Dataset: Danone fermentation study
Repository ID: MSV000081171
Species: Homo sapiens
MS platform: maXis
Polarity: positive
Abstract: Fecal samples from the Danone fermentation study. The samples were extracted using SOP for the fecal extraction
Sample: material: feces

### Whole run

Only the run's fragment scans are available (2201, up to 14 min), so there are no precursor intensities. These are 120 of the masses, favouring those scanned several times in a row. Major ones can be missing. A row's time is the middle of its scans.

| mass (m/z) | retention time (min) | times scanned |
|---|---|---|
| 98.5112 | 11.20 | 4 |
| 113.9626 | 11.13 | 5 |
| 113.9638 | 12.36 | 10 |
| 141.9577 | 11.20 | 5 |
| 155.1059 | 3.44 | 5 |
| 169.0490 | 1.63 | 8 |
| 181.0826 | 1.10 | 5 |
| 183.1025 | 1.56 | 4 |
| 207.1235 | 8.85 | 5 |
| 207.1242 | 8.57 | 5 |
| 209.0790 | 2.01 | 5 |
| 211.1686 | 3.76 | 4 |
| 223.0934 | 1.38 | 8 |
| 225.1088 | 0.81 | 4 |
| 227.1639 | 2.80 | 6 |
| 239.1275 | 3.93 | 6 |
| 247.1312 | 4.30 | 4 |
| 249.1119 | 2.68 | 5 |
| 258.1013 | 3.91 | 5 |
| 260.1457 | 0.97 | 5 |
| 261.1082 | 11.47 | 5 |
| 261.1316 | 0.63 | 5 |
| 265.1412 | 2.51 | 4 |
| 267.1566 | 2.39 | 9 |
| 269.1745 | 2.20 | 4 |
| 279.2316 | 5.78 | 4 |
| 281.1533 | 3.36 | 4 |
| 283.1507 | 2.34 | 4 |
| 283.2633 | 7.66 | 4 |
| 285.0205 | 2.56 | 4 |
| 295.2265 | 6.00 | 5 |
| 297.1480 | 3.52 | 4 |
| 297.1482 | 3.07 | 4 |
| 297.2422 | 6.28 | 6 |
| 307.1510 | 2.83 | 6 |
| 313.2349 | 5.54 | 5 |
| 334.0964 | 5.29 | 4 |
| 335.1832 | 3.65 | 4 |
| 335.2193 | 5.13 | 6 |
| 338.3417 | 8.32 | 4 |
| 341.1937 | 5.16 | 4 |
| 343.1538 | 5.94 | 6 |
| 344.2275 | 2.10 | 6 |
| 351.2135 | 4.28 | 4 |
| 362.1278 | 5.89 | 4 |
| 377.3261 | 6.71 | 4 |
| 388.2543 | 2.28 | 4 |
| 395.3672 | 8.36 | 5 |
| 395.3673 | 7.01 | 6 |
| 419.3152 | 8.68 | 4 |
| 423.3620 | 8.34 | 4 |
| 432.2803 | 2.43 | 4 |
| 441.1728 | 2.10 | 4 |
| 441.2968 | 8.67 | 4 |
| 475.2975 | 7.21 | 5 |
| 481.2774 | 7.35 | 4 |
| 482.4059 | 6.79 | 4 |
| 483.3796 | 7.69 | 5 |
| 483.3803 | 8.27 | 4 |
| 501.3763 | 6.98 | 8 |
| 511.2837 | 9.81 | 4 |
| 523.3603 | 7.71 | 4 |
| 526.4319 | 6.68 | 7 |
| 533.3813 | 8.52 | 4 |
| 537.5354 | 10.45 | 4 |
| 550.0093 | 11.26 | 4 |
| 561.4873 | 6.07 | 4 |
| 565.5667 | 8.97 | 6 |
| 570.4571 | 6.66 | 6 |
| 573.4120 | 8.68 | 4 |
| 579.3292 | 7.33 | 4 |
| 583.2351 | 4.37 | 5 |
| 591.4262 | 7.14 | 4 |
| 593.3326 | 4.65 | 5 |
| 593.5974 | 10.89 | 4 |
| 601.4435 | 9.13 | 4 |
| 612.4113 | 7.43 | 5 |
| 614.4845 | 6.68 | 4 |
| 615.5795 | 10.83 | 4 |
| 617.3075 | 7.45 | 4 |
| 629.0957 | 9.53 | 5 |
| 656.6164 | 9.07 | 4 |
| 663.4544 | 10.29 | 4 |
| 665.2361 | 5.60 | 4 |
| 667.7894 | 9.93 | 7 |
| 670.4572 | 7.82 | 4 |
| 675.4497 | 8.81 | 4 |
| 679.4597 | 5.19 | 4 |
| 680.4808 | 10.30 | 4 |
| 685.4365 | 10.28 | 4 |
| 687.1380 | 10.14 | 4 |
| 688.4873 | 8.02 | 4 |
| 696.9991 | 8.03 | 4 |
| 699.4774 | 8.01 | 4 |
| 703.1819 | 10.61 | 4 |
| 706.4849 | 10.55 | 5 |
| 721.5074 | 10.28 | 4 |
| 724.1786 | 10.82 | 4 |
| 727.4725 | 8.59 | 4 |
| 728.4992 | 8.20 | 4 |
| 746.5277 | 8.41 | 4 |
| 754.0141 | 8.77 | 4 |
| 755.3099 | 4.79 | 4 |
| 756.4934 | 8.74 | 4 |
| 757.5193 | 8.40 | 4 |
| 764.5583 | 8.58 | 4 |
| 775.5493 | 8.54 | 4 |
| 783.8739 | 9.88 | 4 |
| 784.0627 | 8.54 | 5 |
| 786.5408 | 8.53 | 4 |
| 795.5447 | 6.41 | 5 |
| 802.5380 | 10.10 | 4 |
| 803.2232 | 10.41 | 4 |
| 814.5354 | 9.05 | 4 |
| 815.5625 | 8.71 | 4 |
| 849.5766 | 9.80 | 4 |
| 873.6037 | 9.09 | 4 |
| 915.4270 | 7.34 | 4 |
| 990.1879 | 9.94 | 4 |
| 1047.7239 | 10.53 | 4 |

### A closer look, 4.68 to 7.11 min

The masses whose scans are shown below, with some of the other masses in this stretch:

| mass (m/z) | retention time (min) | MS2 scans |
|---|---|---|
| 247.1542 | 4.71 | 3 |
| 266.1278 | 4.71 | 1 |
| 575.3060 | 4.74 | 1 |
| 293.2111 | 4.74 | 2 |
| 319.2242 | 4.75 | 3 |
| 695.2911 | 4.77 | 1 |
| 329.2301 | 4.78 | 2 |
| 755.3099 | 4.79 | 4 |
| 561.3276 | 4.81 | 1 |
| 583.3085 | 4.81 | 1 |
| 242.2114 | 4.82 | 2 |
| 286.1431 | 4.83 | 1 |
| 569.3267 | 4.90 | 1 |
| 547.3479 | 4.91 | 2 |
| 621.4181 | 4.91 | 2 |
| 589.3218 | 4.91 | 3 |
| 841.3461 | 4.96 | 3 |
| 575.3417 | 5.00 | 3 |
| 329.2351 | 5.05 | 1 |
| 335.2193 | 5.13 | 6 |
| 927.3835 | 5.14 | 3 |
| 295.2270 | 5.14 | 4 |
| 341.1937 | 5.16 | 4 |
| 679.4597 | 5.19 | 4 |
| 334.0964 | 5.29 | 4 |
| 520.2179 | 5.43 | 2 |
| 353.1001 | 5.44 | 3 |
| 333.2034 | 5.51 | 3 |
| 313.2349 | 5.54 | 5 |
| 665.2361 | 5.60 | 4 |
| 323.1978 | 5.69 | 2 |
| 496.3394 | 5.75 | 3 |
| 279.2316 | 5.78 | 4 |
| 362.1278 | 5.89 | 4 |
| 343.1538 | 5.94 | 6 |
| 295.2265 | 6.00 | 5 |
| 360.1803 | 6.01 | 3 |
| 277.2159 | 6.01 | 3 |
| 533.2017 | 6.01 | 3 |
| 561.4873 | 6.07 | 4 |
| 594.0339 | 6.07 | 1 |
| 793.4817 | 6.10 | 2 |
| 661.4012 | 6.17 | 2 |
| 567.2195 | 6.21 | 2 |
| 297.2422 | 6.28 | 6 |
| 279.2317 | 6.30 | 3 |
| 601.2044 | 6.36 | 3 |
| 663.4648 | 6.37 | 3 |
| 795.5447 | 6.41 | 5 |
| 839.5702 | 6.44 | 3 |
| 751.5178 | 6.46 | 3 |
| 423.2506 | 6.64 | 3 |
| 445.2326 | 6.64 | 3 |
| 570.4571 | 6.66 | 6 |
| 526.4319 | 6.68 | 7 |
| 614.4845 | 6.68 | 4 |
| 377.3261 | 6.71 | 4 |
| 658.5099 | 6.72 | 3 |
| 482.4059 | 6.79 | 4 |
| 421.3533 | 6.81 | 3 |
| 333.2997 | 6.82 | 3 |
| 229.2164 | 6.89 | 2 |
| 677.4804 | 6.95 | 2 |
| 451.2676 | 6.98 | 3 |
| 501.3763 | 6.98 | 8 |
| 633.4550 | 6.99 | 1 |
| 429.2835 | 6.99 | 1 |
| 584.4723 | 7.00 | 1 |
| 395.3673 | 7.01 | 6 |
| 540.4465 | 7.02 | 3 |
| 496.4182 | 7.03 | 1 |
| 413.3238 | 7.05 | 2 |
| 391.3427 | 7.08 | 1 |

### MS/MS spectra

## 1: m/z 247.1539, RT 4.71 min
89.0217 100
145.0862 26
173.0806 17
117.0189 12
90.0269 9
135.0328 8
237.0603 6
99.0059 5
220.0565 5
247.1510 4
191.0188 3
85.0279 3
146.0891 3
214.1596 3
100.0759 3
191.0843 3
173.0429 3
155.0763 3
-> Ion formula probably C12H23O5+. A better scan would help confirm this. Much of the strong signal is not assigned to this ion.

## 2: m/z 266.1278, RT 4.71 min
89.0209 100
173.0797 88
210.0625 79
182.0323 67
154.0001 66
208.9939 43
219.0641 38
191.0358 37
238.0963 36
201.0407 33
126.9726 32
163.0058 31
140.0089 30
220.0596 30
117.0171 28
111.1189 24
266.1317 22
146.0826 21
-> Neutral losses: C2H4 to 238.0963.

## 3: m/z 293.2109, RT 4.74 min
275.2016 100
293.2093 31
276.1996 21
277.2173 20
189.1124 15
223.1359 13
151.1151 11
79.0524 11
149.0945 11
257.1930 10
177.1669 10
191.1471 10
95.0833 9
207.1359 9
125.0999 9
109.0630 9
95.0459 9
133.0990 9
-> Composition C18H29O3+; not identified further.

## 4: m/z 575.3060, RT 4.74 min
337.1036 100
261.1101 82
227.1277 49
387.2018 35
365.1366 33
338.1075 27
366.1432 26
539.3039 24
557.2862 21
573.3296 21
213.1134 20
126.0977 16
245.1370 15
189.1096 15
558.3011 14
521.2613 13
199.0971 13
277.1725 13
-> Ion formula probably C28H47O12+. A better scan would help confirm this.

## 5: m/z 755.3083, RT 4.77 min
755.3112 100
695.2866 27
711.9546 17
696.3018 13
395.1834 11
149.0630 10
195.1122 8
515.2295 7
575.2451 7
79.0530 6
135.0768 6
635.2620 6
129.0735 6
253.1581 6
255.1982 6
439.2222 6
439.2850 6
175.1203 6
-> Neutral losses: C2H4O2 to 695.2866, C6H12O6 to 575.2451. Composition C34H52NaO17+; not identified further. A better scan would help confirm this.

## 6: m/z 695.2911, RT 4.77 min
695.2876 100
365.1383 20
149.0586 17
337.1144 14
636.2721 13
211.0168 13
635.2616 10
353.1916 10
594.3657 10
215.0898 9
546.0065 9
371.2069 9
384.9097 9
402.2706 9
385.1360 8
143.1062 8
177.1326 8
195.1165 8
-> Ion formula probably C32H48NaO15+. A better scan would help confirm this. Estimated probability 0.78.

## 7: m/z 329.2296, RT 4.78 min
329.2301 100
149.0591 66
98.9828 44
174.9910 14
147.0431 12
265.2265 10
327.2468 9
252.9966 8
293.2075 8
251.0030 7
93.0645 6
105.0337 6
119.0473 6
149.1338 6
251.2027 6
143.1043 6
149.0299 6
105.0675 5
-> Neutral losses: 2 H2O to 293.2075.

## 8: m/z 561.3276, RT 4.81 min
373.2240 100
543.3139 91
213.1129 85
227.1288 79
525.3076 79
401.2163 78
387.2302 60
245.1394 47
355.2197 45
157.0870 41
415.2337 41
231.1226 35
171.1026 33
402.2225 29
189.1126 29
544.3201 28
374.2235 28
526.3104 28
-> Neutral losses: 2 H2O to 525.3076. Assigned product ions: 543.3139 C28H47O10+, 525.3076 C28H45O9+, 401.2163 C20H33O8+, 213.1129 C11H17O4+. Composition C28H49O11+; not identified further.

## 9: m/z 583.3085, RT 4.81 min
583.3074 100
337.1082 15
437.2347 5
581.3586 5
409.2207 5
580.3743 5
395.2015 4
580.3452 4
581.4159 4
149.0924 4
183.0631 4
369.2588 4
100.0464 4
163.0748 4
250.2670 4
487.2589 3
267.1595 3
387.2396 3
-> Ion formula probably C28H48NaO11+. This ion alone may not settle the call.

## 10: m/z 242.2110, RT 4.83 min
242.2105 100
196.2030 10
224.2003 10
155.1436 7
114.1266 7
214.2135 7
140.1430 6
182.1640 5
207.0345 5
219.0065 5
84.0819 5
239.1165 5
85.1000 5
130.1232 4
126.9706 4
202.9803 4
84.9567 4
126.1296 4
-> Neutral losses: H2O to 224.2003. Fragment formulas: 224.2003 C14H26NO+, 155.1436 C10H19O+, 140.1430 C9H18N+, 130.1232 C7H16NO+. Ion C14H28NO2+, likely [M+H]+ of C14H27NO2; structure open.

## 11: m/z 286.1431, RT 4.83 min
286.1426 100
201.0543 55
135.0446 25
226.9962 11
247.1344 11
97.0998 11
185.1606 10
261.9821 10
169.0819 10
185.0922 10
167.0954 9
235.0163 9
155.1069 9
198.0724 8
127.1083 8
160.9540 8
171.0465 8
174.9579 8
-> Peaks explained: 201.0543 C12H9O3+, 155.1069 C9H15O2+, 135.0446 C8H7O2+. [M+H]+ of C17H19NO3; best candidate, uncertain: Piperine, O=C(C=CC=Cc1ccc2c(c1)OCO2)N1CCCCC1.

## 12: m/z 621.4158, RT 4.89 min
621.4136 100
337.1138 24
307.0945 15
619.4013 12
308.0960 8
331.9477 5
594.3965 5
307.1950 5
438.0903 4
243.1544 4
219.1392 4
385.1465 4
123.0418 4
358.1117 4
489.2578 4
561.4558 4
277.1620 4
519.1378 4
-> Ion formula probably C30H62NaO11+. This ion alone may not settle the call.

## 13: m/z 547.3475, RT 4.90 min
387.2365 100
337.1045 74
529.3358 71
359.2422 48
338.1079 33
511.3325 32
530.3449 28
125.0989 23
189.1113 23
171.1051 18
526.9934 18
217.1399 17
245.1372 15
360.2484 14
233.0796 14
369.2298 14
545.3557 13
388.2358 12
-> Neutral losses: H2O to 529.3358. Ion formula probably C28H51O10+.

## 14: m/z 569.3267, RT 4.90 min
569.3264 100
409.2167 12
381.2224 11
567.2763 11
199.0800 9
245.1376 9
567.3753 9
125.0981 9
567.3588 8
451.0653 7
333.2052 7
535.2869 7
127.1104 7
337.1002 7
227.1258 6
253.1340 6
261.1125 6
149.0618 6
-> Ion formula probably C28H50NaO10+. This ion alone may not settle the call.

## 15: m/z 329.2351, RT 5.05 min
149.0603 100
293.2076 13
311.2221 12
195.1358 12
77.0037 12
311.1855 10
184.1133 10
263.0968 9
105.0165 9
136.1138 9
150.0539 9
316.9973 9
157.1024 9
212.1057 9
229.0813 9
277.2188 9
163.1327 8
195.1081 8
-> No confident match or formula.

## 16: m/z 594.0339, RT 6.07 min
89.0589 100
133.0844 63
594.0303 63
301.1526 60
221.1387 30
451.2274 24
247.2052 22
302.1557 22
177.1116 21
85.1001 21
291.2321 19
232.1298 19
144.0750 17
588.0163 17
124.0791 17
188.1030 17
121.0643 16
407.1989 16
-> By mass alone: 89.0589 C4H9O2+.

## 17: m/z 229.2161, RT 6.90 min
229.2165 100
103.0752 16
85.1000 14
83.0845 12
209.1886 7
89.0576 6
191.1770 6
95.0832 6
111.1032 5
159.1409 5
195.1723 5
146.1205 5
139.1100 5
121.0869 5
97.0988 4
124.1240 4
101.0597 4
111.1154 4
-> Fragments: 103.0752 C5H11O2+, 83.0845 C6H11+. Composition C14H29O2+; not identified further.

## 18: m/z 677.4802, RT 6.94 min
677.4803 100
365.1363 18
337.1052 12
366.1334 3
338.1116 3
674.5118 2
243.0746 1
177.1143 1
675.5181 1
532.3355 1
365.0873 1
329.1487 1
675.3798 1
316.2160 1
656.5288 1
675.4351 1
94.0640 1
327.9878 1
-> Ion formula probably C34H70NaO11+. This ion alone may not settle the call.

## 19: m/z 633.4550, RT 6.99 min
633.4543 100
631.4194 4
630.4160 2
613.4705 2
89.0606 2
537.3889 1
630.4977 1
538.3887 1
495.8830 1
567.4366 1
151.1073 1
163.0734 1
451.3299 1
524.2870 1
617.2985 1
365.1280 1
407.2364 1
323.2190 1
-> Ion formula probably C32H66NaO10+. This ion alone may not settle the call.

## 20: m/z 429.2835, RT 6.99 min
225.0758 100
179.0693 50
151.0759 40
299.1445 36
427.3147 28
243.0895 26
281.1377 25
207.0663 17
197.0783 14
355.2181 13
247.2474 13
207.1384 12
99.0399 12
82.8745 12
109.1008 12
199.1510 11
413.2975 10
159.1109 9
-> Peaks explained: 225.0758 C11H13O5+, 207.1384 C13H19O2+, 179.0693 C10H11O3+, 151.0759 C9H11O2+, 109.1008 C8H13+. Ion formula probably C23H41O7+. Estimated probability 0.60.

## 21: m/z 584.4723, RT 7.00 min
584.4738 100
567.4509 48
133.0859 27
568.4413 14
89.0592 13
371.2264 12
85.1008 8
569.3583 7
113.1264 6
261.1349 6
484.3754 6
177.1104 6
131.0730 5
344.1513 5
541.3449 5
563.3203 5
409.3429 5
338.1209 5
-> Assigned ions: 568.4413 C29H62NO9+, 133.0859 C6H13O3+, 89.0592 C4H9O2+. Ion formula probably C30H66NO9+.

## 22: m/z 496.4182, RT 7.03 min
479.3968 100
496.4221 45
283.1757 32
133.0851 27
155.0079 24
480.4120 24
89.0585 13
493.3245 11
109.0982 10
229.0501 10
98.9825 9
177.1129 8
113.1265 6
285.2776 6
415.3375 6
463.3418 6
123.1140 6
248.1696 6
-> Ion formula probably C26H58NO7+. A better scan would help confirm this.

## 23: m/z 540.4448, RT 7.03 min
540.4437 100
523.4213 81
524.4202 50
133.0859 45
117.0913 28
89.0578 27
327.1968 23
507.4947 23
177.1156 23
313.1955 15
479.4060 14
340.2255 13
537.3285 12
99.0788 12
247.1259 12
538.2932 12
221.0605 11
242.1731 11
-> Fragment formulas: 523.4213 C28H59O8+, 117.0913 C6H13O2+. Ion formula probably C28H62NO8+.

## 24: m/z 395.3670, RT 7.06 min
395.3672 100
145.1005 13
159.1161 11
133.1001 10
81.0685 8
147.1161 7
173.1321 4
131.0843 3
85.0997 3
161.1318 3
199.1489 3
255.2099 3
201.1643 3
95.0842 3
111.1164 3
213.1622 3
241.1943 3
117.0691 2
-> Peaks explained: 159.1161 C12H15+, 145.1005 C11H13+, 133.1001 C10H13+. Ion formula probably C29H47+. Estimated probability 0.88. Likely class: Steroids and steroid derivatives.
Candidates, with the chance of each: Ikshusterol, CCC(CCC(C)C1CCC2C3C(O)C=C4CC(O)CCC4(C)C3CCC12C)C(C)C as [M+H-2H2O]+ (19%) | Stigmast-4-ene-3,6-diol, CCC(CCC(C)C1CCC2C3CC(O)C4=CC(O)CCC4(C)C3CCC12C)C(C)C as [M+H-2H2O]+ (4%) | CCC(CCC(C)C1CCC2C3C=CC4=CC=CCC4(C)C3CCC12C)C(C)C as [M+H]+ (4%) | none of these (73%)

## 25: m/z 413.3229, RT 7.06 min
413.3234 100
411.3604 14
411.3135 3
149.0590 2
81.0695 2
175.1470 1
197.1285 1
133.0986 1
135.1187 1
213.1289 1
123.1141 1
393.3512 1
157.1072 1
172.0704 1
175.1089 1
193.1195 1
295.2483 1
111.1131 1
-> By mass alone: 172.0704 C6H10N3O3+, 81.0695 C6H9+.

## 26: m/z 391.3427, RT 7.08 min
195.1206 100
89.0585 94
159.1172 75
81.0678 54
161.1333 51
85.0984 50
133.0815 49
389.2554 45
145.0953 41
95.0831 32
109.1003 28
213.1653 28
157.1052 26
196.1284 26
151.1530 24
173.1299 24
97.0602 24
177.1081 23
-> By mass alone: 159.1172 C12H15+, 109.1003 C8H13+.

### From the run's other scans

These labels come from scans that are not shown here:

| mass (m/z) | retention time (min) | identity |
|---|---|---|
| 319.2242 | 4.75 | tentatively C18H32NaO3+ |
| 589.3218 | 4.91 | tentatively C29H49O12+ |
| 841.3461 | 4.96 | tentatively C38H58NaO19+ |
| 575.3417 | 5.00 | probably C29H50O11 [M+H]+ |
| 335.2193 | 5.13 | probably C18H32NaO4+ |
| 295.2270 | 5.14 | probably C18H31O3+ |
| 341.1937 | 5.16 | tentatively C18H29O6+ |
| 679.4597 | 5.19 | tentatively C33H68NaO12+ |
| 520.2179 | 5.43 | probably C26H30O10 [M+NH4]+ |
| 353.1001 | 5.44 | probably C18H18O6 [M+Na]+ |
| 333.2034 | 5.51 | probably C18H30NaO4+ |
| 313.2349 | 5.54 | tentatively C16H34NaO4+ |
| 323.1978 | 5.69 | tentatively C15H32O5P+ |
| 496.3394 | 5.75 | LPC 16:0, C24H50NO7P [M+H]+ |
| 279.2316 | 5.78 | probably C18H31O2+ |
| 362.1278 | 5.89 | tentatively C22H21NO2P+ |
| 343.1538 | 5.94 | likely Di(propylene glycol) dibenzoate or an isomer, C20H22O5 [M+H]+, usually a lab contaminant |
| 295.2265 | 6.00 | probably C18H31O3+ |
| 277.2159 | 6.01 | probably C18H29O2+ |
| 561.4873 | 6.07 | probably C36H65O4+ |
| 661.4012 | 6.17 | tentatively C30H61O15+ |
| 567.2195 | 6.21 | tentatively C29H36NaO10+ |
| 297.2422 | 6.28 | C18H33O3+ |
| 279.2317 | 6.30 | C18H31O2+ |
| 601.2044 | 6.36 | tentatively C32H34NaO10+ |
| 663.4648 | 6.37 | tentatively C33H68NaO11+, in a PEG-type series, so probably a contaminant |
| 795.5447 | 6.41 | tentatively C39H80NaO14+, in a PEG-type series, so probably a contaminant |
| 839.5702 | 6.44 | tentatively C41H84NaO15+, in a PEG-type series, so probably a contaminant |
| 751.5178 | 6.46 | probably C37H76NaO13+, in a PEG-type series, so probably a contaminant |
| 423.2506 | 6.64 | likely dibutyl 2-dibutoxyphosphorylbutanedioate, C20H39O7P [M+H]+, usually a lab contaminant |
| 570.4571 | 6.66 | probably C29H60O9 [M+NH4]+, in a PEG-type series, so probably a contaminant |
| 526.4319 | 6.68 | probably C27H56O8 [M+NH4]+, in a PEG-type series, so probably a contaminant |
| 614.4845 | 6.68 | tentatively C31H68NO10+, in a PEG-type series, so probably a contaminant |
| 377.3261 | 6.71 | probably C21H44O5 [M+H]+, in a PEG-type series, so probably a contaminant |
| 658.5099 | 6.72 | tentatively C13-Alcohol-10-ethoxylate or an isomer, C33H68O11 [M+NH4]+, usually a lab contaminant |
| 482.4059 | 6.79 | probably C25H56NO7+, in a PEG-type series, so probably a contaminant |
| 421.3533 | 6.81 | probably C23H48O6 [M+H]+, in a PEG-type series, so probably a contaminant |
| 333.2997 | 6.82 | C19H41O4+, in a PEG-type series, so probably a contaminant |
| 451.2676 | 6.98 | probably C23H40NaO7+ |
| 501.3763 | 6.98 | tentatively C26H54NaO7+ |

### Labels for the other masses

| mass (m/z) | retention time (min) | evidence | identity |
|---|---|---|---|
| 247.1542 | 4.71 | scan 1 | tentatively C12H23O5+ (the spectrum may be mixed) |
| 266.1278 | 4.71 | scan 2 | unknown |
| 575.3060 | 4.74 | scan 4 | tentatively C28H47O12+ |
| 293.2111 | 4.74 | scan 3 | probably C18H29O3+ |
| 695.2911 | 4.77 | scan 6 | tentatively C32H48NaO15+ |
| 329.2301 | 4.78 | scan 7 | unknown |
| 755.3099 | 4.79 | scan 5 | probably C34H52NaO17+ |
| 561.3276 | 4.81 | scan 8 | probably C28H49O11+ |
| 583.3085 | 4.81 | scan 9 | tentatively C28H48NaO11+ |
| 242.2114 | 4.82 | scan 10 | probably C14H27NO2 [M+H]+ |
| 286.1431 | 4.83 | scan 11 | tentatively Piperine, C17H19NO3 [M+H]+ |
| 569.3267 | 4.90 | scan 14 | tentatively C28H50NaO10+ |
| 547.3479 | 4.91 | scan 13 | tentatively C28H51O10+ |
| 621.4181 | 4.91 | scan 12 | tentatively C30H62NaO11+ |
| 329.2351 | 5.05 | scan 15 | unknown |
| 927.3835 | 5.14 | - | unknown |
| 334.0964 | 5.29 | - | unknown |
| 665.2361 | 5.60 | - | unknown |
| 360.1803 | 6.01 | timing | probably [M+NH4]+ of the molecule that gives 343.1538 (likely Di(propylene glycol) dibenzoate or an isomer), usually a lab contaminant |
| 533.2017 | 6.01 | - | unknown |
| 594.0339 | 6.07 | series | probably an ethoxylated polymer, in a series with steps of C2H4O |
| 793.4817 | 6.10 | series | probably an ethoxylated polymer, in a series with steps of C2H4O |
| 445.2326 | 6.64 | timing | probably [M+Na]+ of the molecule that gives 423.2506 (likely dibutyl 2-dibutoxyphosphorylbutanedioate), usually a lab contaminant |
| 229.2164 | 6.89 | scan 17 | probably C14H29O2+ |
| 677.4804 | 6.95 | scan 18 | tentatively C34H70NaO11+ |
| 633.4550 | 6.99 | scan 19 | tentatively C32H66NaO10+ |
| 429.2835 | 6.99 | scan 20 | tentatively C23H41O7+ |
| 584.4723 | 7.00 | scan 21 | tentatively C30H66NO9+ |
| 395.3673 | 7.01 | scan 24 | tentatively C29H47+ |
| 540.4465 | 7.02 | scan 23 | tentatively C28H62NO8+ |
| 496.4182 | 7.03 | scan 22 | tentatively C26H58NO7+ |
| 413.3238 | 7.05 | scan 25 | unknown |
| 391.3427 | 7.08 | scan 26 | unknown |

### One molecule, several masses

- At 5.94 min, 2 masses probably come from one molecule, likely Di(propylene glycol) dibenzoate or an isomer (C20H22O5), usually a lab contaminant: 343.1538 [M+H]+ and 360.1803 [M+NH4]+.
- At 6.64 min, 2 masses probably come from one molecule, likely dibutyl 2-dibutoxyphosphorylbutanedioate (C20H39O7P), usually a lab contaminant: 423.2506 [M+H]+ and 445.2326 [M+Na]+.